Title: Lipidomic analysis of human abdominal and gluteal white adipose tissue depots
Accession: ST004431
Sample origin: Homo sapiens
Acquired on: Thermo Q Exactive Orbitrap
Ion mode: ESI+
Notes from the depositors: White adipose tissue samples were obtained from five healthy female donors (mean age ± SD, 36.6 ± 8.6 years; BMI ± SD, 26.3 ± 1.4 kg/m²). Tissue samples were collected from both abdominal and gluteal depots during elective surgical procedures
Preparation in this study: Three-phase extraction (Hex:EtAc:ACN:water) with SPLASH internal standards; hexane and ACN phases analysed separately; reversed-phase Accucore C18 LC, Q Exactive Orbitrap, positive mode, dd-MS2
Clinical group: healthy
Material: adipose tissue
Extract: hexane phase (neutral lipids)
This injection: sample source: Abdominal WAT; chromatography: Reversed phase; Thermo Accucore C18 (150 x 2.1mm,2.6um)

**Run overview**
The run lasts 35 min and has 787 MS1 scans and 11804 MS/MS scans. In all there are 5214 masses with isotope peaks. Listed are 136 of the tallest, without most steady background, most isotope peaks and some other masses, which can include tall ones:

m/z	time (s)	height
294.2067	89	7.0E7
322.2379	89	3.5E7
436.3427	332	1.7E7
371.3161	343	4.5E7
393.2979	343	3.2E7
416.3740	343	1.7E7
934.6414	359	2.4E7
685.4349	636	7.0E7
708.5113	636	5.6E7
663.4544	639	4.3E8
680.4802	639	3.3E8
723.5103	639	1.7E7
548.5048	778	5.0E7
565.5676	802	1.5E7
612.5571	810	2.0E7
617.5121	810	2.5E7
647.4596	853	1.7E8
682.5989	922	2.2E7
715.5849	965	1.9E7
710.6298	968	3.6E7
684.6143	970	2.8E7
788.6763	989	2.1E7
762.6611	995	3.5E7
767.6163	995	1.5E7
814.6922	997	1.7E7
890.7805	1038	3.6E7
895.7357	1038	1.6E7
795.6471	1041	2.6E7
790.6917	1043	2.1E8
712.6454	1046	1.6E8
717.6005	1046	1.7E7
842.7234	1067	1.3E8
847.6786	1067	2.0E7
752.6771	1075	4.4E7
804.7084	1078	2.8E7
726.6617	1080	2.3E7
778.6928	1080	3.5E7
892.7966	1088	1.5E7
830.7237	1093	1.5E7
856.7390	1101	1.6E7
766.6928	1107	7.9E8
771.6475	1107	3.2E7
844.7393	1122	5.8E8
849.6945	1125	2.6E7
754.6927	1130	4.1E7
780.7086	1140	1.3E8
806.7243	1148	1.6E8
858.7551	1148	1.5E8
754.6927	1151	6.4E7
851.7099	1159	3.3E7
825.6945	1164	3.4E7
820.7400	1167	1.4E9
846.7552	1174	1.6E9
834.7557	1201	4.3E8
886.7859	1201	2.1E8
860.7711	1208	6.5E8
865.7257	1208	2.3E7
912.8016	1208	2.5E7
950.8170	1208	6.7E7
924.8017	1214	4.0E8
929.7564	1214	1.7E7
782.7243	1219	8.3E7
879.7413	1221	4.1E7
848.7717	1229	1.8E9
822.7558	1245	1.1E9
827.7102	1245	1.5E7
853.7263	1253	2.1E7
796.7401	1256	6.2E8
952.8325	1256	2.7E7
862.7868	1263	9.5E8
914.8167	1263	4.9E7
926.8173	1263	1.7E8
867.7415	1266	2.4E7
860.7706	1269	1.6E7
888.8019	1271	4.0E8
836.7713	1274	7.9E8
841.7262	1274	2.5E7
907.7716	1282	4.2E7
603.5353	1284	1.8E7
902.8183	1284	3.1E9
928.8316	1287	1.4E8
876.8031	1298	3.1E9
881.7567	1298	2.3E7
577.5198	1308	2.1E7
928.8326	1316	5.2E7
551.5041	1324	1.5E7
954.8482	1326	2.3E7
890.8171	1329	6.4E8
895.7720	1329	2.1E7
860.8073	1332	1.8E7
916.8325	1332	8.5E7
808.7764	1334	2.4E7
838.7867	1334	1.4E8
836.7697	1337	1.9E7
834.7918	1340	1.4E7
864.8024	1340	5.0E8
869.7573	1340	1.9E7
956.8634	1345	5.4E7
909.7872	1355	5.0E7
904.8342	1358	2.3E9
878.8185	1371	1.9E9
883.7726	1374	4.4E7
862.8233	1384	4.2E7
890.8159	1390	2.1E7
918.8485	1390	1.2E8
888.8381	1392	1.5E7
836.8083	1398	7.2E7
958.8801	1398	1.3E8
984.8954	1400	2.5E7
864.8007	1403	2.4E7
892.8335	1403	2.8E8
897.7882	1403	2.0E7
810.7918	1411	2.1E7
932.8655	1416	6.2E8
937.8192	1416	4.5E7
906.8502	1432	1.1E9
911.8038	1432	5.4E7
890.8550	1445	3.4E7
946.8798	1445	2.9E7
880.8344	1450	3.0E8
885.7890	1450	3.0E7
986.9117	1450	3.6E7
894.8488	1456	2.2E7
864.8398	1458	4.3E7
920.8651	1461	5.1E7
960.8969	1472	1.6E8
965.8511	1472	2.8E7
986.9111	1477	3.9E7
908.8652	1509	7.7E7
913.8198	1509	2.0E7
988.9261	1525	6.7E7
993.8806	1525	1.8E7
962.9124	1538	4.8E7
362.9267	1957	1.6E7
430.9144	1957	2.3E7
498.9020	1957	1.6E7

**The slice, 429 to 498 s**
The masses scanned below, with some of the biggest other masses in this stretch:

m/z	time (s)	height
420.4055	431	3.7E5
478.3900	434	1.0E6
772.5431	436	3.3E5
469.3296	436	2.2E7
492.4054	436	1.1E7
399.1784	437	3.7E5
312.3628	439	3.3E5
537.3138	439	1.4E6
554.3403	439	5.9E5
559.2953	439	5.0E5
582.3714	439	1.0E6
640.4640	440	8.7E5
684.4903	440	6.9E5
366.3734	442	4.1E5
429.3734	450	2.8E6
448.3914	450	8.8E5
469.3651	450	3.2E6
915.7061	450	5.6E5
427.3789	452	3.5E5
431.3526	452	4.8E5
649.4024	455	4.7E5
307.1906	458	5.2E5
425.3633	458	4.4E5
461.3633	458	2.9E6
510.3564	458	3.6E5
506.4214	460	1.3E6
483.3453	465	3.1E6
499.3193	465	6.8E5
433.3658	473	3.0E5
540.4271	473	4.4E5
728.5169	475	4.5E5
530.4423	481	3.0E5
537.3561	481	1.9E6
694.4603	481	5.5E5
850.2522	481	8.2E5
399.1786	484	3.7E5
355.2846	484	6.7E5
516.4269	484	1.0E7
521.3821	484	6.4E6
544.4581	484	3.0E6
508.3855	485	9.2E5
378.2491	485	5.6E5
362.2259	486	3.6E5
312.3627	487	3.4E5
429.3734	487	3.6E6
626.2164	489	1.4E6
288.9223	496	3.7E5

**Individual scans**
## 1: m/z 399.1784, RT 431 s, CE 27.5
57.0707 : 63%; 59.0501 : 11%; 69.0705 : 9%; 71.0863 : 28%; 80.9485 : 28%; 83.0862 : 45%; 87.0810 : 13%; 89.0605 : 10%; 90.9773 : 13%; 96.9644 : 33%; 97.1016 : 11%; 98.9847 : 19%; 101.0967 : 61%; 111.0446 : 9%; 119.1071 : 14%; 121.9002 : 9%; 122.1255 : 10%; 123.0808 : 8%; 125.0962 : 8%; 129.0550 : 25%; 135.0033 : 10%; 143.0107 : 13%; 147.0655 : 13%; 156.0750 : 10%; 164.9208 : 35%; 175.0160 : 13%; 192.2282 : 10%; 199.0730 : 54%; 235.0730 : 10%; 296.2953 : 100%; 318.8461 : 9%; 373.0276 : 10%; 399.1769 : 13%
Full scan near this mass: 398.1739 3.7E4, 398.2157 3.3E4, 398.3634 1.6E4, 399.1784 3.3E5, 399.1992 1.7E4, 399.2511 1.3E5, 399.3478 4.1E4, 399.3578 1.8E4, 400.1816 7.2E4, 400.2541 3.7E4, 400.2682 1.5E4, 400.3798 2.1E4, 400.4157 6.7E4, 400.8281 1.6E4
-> The ion is C18H32KO7+. Likely class: Carboxylic acids and derivatives. Another ion of the same compound would help confirm this.
Fragment ions:
399.1769: C18H32KO7+ (precursor)
175.0160: C8H8KO2+
147.0655: C6H11O4+
143.0107: C4H8KO3+
129.0550: C6H9O3+
125.0962: C8H13O+
123.0808: C8H11O+
119.1071: C6H15O2+
111.0446: C6H7O2+
101.0967: C6H13O+
98.9847: C2H4KO2+
97.1016: C7H13+
89.0605: C4H9O2+
87.0810: C5H11O+
83.0862: C6H11+
71.0863: C5H11+
69.0705: C5H9+
59.0501: C3H7O+
57.0707: C4H9+

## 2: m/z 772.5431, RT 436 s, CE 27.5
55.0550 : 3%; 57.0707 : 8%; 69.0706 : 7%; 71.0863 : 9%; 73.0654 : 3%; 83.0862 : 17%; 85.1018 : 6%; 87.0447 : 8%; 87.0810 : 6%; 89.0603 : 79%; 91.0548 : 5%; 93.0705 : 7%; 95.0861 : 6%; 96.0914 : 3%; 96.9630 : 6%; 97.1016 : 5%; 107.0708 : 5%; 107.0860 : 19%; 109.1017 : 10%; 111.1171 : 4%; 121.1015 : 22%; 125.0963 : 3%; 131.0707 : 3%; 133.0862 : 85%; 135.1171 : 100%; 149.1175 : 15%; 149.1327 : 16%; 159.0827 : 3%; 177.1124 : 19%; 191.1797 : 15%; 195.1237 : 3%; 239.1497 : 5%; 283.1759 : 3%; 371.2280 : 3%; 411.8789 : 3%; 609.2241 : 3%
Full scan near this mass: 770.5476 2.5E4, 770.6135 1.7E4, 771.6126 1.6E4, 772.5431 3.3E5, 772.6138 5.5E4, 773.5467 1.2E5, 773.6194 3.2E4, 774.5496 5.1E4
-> Best ion formula, uncertain: C38H78NO14+. The call may need more than this one scan.
Fragment ions:
239.1497: C10H23O6+
191.1797: C14H23+
177.1124: C8H17O4+
149.1327: C11H17+
149.1175: C7H17O3+
133.0862: C6H13O3+
109.1017: C8H13+
107.0860: C8H11+
107.0708: C4H11O3+
97.1016: C7H13+
95.0861: C7H11+
93.0705: C7H9+
91.0548: C7H7+
89.0603: C4H9O2+
87.0810: C5H11O+
87.0447: C4H7O2+
85.1018: C6H13+
83.0862: C6H11+
71.0863: C5H11+
69.0706: C5H9+
57.0707: C4H9+

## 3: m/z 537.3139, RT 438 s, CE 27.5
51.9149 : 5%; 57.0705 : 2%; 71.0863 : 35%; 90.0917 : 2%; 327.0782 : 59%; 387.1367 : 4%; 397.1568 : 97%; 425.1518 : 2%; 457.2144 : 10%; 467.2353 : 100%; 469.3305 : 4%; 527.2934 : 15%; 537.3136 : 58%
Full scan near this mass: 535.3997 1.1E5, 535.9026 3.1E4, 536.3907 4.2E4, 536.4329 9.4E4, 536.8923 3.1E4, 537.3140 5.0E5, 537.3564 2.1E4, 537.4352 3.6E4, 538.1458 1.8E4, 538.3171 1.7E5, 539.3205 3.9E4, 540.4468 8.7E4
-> Ion C33H46O4P+, likely [M+H]+ of C33H45O4P; structure open. Likely class: Organic phosphoric acids and derivatives.
Fragment ions:
537.3136: C33H46O4P+ (precursor)
467.2353: C28H36O4P+ (loss of C5H10)
397.1568: C23H26O4P+ (loss of C10H20)
71.0863: C5H11+
Structure candidates for C33H45O4P [M+H]+, most likely first:
0.49 tris[4-(2-methylbutan-2-yl)phenyl] phosphate, CCC(C)(C)c1ccc(OP(=O)(Oc2ccc(C(C)(C)CC)cc2)Oc2ccc(C(C)(C)CC)cc2)cc1
0.05 tris[2-(2-methylbutan-2-yl)phenyl] phosphate, CCC(C)(C)c1ccccc1OP(=O)(Oc1ccccc1C(C)(C)CC)Oc1ccccc1C(C)(C)CC
0.46 other

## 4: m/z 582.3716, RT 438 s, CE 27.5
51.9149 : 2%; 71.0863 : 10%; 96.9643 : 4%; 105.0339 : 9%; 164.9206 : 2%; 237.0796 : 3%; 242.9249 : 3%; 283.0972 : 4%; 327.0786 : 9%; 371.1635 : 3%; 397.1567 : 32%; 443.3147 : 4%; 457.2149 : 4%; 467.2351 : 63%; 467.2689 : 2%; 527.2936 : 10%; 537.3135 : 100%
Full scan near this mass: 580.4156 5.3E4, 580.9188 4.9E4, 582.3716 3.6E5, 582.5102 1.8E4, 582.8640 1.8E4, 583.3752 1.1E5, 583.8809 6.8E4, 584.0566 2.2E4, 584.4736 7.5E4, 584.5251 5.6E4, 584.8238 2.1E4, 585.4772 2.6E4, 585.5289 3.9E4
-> Small ions: 71.0863 C5H11+. Tentative formulas, best first: C35H53NO4P+, score 0.39.

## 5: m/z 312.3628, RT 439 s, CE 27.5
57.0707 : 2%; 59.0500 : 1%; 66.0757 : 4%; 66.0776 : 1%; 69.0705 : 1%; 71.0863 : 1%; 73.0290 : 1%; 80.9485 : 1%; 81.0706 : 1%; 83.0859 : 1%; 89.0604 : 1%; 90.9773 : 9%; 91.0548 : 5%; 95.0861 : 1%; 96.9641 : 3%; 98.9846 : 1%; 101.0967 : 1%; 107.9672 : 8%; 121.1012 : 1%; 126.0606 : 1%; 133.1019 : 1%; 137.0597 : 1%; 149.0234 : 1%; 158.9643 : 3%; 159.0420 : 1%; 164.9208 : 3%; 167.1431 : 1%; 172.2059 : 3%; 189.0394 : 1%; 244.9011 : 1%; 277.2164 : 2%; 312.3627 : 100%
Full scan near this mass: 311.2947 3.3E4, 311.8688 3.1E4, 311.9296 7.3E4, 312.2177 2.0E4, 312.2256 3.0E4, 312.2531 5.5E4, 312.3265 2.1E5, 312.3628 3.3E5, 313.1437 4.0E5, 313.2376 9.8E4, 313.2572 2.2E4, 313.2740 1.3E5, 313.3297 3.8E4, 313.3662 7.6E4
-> Small ions: 101.0967 C6H13O+, 95.0861 C7H11+, 91.0548 C7H7+, 89.0604 C4H9O2+, 83.0859 C6H11+, 81.0706 C6H9+, 73.0290 C3H5O2+, 71.0863 C5H11+, 69.0705 C5H9+, 59.0500 C3H7O+, 57.0707 C4H9+. The spectrum may be mixed.

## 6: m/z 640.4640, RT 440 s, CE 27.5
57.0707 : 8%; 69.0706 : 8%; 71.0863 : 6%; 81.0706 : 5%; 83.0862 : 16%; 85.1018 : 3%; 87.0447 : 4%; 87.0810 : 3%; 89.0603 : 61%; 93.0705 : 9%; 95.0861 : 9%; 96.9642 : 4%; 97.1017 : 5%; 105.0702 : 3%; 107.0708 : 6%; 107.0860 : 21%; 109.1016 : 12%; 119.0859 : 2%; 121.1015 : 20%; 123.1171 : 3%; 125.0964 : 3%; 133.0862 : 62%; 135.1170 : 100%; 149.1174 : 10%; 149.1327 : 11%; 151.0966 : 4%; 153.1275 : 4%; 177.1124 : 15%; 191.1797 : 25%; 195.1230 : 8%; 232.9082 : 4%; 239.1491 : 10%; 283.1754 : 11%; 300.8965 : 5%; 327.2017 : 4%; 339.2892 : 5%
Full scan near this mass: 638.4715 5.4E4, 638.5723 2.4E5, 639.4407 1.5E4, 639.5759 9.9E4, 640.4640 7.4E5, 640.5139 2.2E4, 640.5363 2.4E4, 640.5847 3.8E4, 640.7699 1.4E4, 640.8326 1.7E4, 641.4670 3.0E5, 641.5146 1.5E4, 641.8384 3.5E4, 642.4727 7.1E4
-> Best ion formula, uncertain: C32H66NO11+. The call may need more than this one scan.
Fragment ions:
283.1754: C12H27O7+
239.1491: C10H23O6+
195.1230: C8H19O5+
191.1797: C14H23+
177.1124: C8H17O4+
149.1327: C11H17+
149.1174: C7H17O3+
133.0862: C6H13O3+
109.1016: C8H13+
107.0860: C8H11+
107.0708: C4H11O3+
97.1017: C7H13+
95.0861: C7H11+
93.0705: C7H9+
89.0603: C4H9O2+
83.0862: C6H11+
81.0706: C6H9+
71.0863: C5H11+
69.0706: C5H9+
57.0707: C4H9+

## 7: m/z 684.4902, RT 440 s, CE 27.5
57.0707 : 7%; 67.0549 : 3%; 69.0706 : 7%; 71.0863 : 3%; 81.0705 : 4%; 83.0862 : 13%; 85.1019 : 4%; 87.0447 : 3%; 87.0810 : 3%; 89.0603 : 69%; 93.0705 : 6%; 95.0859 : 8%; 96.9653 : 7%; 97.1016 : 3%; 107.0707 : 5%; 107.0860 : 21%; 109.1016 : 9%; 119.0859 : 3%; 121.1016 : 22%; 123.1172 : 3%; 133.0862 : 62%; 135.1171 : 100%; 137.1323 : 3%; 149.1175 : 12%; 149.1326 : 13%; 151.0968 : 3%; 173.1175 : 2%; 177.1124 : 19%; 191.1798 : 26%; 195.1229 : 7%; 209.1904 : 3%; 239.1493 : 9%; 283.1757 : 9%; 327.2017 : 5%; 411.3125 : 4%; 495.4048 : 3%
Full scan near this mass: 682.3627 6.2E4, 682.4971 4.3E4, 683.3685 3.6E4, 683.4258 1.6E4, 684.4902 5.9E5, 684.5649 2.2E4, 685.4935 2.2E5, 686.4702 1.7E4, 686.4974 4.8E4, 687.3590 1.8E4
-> Ion C34H70NO12+, likely [M+NH4]+ of C34H66O12; structure open.
Fragment ions:
327.2017: C14H31O8+
283.1757: C12H27O7+
239.1493: C10H23O6+
195.1229: C8H19O5+
191.1798: C14H23+
177.1124: C8H17O4+
149.1326: C11H17+
149.1175: C7H17O3+
133.0862: C6H13O3+
109.1016: C8H13+
107.0860: C8H11+
107.0707: C4H11O3+
95.0859: C7H11+
93.0705: C7H9+
89.0603: C4H9O2+
83.0862: C6H11+
81.0705: C6H9+
69.0706: C5H9+
57.0707: C4H9+
Structure candidates for C34H66O12 [M+NH4]+, most likely first:
0.35 CC(C)CC(C)(C#CC(C)(CC(C)C)OCCOCCOCCOCCOCCO)OCCOCCOCCOCCOCCO
0.65 other

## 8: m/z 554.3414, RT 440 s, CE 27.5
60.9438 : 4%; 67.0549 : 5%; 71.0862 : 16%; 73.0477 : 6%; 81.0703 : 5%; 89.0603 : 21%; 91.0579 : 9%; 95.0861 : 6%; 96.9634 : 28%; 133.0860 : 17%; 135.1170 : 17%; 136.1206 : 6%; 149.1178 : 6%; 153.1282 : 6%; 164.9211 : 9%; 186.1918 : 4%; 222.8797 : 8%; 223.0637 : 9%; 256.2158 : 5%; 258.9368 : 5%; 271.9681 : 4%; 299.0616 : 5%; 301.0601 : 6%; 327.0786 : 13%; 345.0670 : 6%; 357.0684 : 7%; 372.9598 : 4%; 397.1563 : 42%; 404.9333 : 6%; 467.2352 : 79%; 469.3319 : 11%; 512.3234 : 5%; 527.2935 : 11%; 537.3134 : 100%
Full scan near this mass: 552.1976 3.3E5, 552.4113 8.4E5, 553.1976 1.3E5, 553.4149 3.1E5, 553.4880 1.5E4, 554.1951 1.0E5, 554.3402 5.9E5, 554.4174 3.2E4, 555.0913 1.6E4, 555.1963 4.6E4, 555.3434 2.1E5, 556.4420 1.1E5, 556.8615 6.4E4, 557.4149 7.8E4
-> Elutes with scan 3, and together they fit one molecule, C33H45O4P, as [M+H]+ there and [M+NH4]+ here. The ion is then C33H49NO4P+.
Fragment ions:
537.3134: C33H46O4P+ (loss of NH3)
467.2352: C28H36O4P+ (loss of C5H13N)
327.0786: C18H16O4P+
153.1282: C10H17O+
95.0861: C7H11+
81.0703: C6H9+
71.0862: C5H11+
67.0549: C5H7+

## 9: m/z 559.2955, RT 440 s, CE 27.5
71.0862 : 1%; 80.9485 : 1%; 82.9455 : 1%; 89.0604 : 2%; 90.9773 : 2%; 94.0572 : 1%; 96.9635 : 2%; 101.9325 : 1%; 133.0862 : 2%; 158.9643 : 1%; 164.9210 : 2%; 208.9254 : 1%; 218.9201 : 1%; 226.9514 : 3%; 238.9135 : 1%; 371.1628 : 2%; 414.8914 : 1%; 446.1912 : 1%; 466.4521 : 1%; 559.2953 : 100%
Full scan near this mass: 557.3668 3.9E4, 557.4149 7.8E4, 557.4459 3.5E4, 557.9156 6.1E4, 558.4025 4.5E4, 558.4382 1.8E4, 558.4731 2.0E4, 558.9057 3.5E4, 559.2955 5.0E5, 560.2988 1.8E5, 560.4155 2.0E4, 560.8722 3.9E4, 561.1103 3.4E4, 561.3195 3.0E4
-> Comes out with scan 3, and the two masses fit one molecule, C33H45O4P, as [M+H]+ there and [M+Na]+ here. That would make the ion C33H45NaO4P+.

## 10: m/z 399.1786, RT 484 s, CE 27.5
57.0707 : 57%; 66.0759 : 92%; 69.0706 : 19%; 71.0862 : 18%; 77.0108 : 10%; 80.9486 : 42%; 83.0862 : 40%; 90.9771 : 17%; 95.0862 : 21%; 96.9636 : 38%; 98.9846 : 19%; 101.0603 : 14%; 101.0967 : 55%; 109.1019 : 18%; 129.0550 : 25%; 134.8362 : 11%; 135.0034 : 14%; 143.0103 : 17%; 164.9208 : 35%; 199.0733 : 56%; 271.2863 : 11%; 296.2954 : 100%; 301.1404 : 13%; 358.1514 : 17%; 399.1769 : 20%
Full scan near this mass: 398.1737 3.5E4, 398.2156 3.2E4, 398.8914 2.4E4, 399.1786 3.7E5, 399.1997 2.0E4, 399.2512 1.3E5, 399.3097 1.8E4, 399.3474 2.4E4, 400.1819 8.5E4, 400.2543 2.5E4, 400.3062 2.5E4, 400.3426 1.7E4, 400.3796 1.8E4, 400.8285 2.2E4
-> The ion is C18H32KO7+. Another ion of the same compound would help confirm this.

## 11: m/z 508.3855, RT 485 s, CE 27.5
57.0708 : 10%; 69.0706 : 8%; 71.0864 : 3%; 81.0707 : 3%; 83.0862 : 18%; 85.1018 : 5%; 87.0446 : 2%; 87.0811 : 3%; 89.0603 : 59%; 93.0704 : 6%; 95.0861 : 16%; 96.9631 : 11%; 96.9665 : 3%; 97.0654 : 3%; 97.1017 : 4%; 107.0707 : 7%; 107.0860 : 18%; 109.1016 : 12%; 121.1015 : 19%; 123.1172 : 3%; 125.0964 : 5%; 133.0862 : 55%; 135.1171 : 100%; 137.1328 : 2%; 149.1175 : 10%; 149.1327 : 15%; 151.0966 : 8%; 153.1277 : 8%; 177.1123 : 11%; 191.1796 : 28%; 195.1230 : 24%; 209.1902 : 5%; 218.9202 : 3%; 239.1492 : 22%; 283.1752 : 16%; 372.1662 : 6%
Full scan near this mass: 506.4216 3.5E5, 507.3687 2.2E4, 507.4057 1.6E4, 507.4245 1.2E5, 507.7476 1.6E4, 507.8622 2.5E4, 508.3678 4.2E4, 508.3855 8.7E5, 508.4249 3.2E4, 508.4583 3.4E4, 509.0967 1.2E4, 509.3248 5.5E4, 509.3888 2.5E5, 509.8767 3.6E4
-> Ion C26H54NO8+, likely [M+NH4]+ of C26H50O8; structure open.
Fragment ions:
239.1492: C10H23O6+
209.1902: C14H25O+
195.1230: C8H19O5+
191.1796: C14H23+
177.1123: C8H17O4+
153.1277: C10H17O+
151.0966: C6H15O4+
149.1327: C11H17+
149.1175: C7H17O3+
133.0862: C6H13O3+
125.0964: C8H13O+
109.1016: C8H13+
107.0860: C8H11+
107.0707: C4H11O3+
95.0861: C7H11+
93.0704: C7H9+
89.0603: C4H9O2+
85.1018: C6H13+
83.0862: C6H11+
69.0706: C5H9+
57.0708: C4H9+

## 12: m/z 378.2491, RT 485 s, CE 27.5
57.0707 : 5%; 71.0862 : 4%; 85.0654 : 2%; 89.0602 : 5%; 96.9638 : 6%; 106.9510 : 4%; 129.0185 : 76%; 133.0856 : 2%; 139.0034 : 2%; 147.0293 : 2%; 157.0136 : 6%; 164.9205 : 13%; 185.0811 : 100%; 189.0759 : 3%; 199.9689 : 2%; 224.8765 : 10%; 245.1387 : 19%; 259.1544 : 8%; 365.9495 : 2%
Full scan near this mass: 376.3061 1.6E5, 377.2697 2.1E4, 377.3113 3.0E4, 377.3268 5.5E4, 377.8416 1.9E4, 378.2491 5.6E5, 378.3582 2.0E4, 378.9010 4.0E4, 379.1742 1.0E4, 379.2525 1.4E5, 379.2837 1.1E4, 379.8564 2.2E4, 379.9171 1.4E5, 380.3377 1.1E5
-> Likely Tributyl citrate, CCCCOC(=O)CC(O)(CC(=O)OCCCC)C(=O)OCCCC (C18H32O7, [M+NH4]+). Likely class: Carboxylic acids and derivatives.
Fragment ions:
259.1544: C13H23O5+ (loss of C5H13NO2)
245.1387: C12H21O5+ (loss of C6H15NO2)
185.0811: C9H13O4+
157.0136: C6H5O5+
129.0185: C5H5O4+
89.0602: C4H9O2+
71.0862: C5H11+
57.0707: C4H9+
Structure candidates for C18H32O7 [M+NH4]+, most likely first:
0.72 Tributyl citrate, CCCCOC(=O)CC(O)(CC(=O)OCCCC)C(=O)OCCCC
0.05 tris(2-methylpropyl) 2-hydroxypropane-1,2,3-tricarboxylate, CC(C)COC(=O)CC(O)(CC(=O)OCC(C)C)C(=O)OCC(C)C
0.03 dibutyl 2-(1-butylperoxyethenyl)-2-hydroxybutanedioate, C=C(OOCCCC)C(O)(CC(=O)OCCCC)C(=O)OCCCC
0.20 other

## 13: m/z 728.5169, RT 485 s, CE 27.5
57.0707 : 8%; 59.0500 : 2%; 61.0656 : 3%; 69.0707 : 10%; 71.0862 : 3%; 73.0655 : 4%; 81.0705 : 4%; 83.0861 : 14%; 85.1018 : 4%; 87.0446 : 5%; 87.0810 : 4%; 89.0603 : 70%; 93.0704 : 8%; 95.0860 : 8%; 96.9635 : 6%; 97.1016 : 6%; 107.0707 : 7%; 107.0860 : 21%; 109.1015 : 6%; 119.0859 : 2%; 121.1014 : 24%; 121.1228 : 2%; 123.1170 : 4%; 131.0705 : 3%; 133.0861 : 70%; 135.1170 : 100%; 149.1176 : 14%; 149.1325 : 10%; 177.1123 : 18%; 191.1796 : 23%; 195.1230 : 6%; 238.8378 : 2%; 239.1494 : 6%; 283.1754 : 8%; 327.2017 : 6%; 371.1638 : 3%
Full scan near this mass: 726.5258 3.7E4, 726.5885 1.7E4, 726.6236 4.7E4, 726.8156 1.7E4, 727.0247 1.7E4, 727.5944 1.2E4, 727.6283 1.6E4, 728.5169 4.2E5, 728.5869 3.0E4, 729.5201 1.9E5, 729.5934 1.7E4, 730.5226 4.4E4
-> Best ion formula, uncertain: C36H74NO13+. The call may need more than this one scan.
Fragment ions:
327.2017: C14H31O8+
239.1494: C10H23O6+
195.1230: C8H19O5+
191.1796: C14H23+
177.1123: C8H17O4+
149.1325: C11H17+
149.1176: C7H17O3+
133.0861: C6H13O3+
109.1015: C8H13+
107.0860: C8H11+
107.0707: C4H11O3+
97.1016: C7H13+
95.0860: C7H11+
93.0704: C7H9+
89.0603: C4H9O2+
87.0810: C5H11O+
87.0446: C4H7O2+
83.0861: C6H11+
81.0705: C6H9+
73.0655: C4H9O+
69.0707: C5H9+
57.0707: C4H9+
Structure candidates for C36H70O13 [M+NH4]+, most likely first:
0.12 CCCCCCCCCC(=O)OCCOCCOCCOCCOCCOCCOCCOCCOCCOCCOC(=O)CCCCC
0.08 CCCCC(CC)C(=O)OCCOCCOCCOCCOCCOCCOCCOCCOCCOCCOC(=O)C(CC)CCCC
0.04 CCCCCCCC(=O)OCCOCCOCCOCCOCCOCCOCCOCCOCCOCCOC(=O)C(CC)CCCC
0.76 other

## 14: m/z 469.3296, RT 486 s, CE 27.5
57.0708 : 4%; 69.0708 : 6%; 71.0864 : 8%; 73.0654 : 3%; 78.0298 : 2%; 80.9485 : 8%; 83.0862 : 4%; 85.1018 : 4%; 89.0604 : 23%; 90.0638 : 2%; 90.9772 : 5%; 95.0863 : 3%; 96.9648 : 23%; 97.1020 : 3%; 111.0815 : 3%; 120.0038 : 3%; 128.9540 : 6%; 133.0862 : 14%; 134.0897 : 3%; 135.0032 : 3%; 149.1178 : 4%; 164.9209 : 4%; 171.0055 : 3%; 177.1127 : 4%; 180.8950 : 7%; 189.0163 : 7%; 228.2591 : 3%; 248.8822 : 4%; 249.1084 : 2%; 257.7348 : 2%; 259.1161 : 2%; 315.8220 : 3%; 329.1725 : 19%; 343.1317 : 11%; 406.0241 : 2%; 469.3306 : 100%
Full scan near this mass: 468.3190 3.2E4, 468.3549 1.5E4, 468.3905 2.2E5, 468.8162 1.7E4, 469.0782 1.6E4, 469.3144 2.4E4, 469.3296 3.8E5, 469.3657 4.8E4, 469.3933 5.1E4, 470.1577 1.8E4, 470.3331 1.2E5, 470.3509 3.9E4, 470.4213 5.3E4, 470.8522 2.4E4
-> Best ion formula, uncertain: C28H46NaO4+.

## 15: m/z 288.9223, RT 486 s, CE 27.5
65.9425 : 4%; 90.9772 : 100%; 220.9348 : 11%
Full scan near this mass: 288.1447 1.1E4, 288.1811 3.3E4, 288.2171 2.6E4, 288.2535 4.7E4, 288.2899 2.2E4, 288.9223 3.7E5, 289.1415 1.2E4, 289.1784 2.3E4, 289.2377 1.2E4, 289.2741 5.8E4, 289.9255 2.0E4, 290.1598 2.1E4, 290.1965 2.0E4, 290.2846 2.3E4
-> Likely inorganic or metal-containing ion.

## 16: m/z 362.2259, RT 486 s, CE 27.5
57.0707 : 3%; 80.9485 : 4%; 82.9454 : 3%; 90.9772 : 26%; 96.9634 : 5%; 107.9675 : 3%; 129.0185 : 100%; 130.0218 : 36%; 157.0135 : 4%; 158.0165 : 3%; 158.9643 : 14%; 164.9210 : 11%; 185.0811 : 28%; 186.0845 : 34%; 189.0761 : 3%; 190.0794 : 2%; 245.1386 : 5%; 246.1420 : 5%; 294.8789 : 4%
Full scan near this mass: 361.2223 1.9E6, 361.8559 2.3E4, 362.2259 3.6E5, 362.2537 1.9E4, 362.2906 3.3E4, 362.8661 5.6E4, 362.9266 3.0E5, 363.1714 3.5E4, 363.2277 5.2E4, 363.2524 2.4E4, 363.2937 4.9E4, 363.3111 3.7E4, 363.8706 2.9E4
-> Likely Tributyl citrate, CCCCOC(=O)CC(O)(CC(=O)OCCCC)C(=O)OCCCC (C18H32O7, [M+H]+). Likely class: Carboxylic acids and derivatives. The selected precursor is its M+1 isotope peak.

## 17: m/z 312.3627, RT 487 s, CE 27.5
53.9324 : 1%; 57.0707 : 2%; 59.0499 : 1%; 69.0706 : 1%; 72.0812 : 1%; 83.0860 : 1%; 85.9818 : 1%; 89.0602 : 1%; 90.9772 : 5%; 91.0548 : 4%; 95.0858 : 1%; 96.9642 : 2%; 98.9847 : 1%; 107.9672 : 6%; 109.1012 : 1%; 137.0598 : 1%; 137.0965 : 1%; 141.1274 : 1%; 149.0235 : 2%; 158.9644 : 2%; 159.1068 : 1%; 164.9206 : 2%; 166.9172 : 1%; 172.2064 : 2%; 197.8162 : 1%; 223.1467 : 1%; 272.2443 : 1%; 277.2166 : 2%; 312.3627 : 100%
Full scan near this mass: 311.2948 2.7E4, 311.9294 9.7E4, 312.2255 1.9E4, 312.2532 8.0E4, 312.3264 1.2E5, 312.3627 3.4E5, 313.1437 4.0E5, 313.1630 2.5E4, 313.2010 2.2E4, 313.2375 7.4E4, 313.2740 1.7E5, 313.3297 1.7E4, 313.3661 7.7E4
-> Small ions: 172.2064 C11H26N+, 109.1012 C8H13+, 95.0858 C7H11+, 91.0548 C7H7+, 89.0602 C4H9O2+, 83.0860 C6H11+, 72.0812 C4H10N+, 69.0706 C5H9+, 59.0499 C3H7O+, 57.0707 C4H9+. The spectrum may be mixed.

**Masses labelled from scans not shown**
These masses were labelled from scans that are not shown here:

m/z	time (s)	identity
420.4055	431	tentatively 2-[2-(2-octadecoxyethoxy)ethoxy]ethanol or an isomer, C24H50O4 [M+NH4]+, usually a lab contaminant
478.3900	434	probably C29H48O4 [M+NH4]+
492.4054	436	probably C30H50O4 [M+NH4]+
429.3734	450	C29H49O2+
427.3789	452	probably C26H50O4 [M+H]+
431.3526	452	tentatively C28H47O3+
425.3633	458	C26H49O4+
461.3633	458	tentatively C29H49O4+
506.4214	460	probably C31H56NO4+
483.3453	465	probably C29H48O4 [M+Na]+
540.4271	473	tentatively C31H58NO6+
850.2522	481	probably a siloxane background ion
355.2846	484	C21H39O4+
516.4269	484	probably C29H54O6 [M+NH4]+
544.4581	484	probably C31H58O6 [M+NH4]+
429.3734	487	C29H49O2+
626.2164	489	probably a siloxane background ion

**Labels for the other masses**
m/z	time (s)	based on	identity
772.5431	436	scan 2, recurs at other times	tentatively C38H78NO14+ (perhaps background, or a peak's tail)
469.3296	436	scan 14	tentatively C28H46NaO4+
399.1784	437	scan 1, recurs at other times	probably C18H32KO7+ (perhaps background, or a peak's tail)
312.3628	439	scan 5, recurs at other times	unlabelled (perhaps background, or a peak's tail)
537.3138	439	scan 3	probably C33H45O4P [M+H]+
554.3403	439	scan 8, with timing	probably [M+NH4]+ of the molecule that gives 537.3138 (C33H45O4P)
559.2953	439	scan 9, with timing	probably [M+Na]+ of the molecule that gives 537.3138 (C33H45O4P)
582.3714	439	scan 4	unlabelled
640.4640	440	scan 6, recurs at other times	tentatively C32H66NO11+ (perhaps background, or a peak's tail)
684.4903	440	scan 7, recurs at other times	probably C34H66O12 [M+NH4]+ (perhaps background, or a peak's tail)
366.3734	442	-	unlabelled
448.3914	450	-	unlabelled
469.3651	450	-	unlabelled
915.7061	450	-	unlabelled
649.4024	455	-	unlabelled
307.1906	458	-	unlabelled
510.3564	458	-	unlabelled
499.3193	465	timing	probably [M+K]+ of the molecule that gives 483.3453 (C29H48O4)
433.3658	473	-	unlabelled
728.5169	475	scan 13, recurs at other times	tentatively C36H74NO13+ (perhaps background, or a peak's tail)
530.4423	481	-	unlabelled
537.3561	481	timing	probably [M+K]+ of the molecule that gives 516.4269 (C29H54O6)
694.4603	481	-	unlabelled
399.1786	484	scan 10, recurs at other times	probably C18H32KO7+ (perhaps background, or a peak's tail)
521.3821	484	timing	probably [M+Na]+ of the molecule that gives 516.4269 (C29H54O6)
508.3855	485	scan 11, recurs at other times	probably C26H50O8 [M+NH4]+ (perhaps background, or a peak's tail)
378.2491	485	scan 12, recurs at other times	likely Tributyl citrate, C18H32O7 [M+NH4]+, usually a lab contaminant (perhaps background, or a peak's tail)
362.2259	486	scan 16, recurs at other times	perhaps an isotope peak of C18H33O7+ (perhaps background, or a peak's tail)
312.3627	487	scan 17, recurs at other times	unlabelled (perhaps background, or a peak's tail)
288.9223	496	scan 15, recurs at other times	probably an inorganic or metal-containing ion (perhaps background, or a peak's tail)

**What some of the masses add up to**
- At 439 s, 3 masses probably come from one molecule, C33H45O4P: 537.3138 [M+H]+, 559.2953 [M+Na]+ and 554.3403 [M+NH4]+.
- At 465 s, 2 masses probably come from one molecule, C29H48O4: 483.3453 [M+Na]+ and 499.3193 [M+K]+.
- At 484 s, 3 masses probably come from one molecule, C29H54O6: 516.4269 [M+NH4]+, 521.3821 [M+Na]+ and 537.3561 [M+K]+.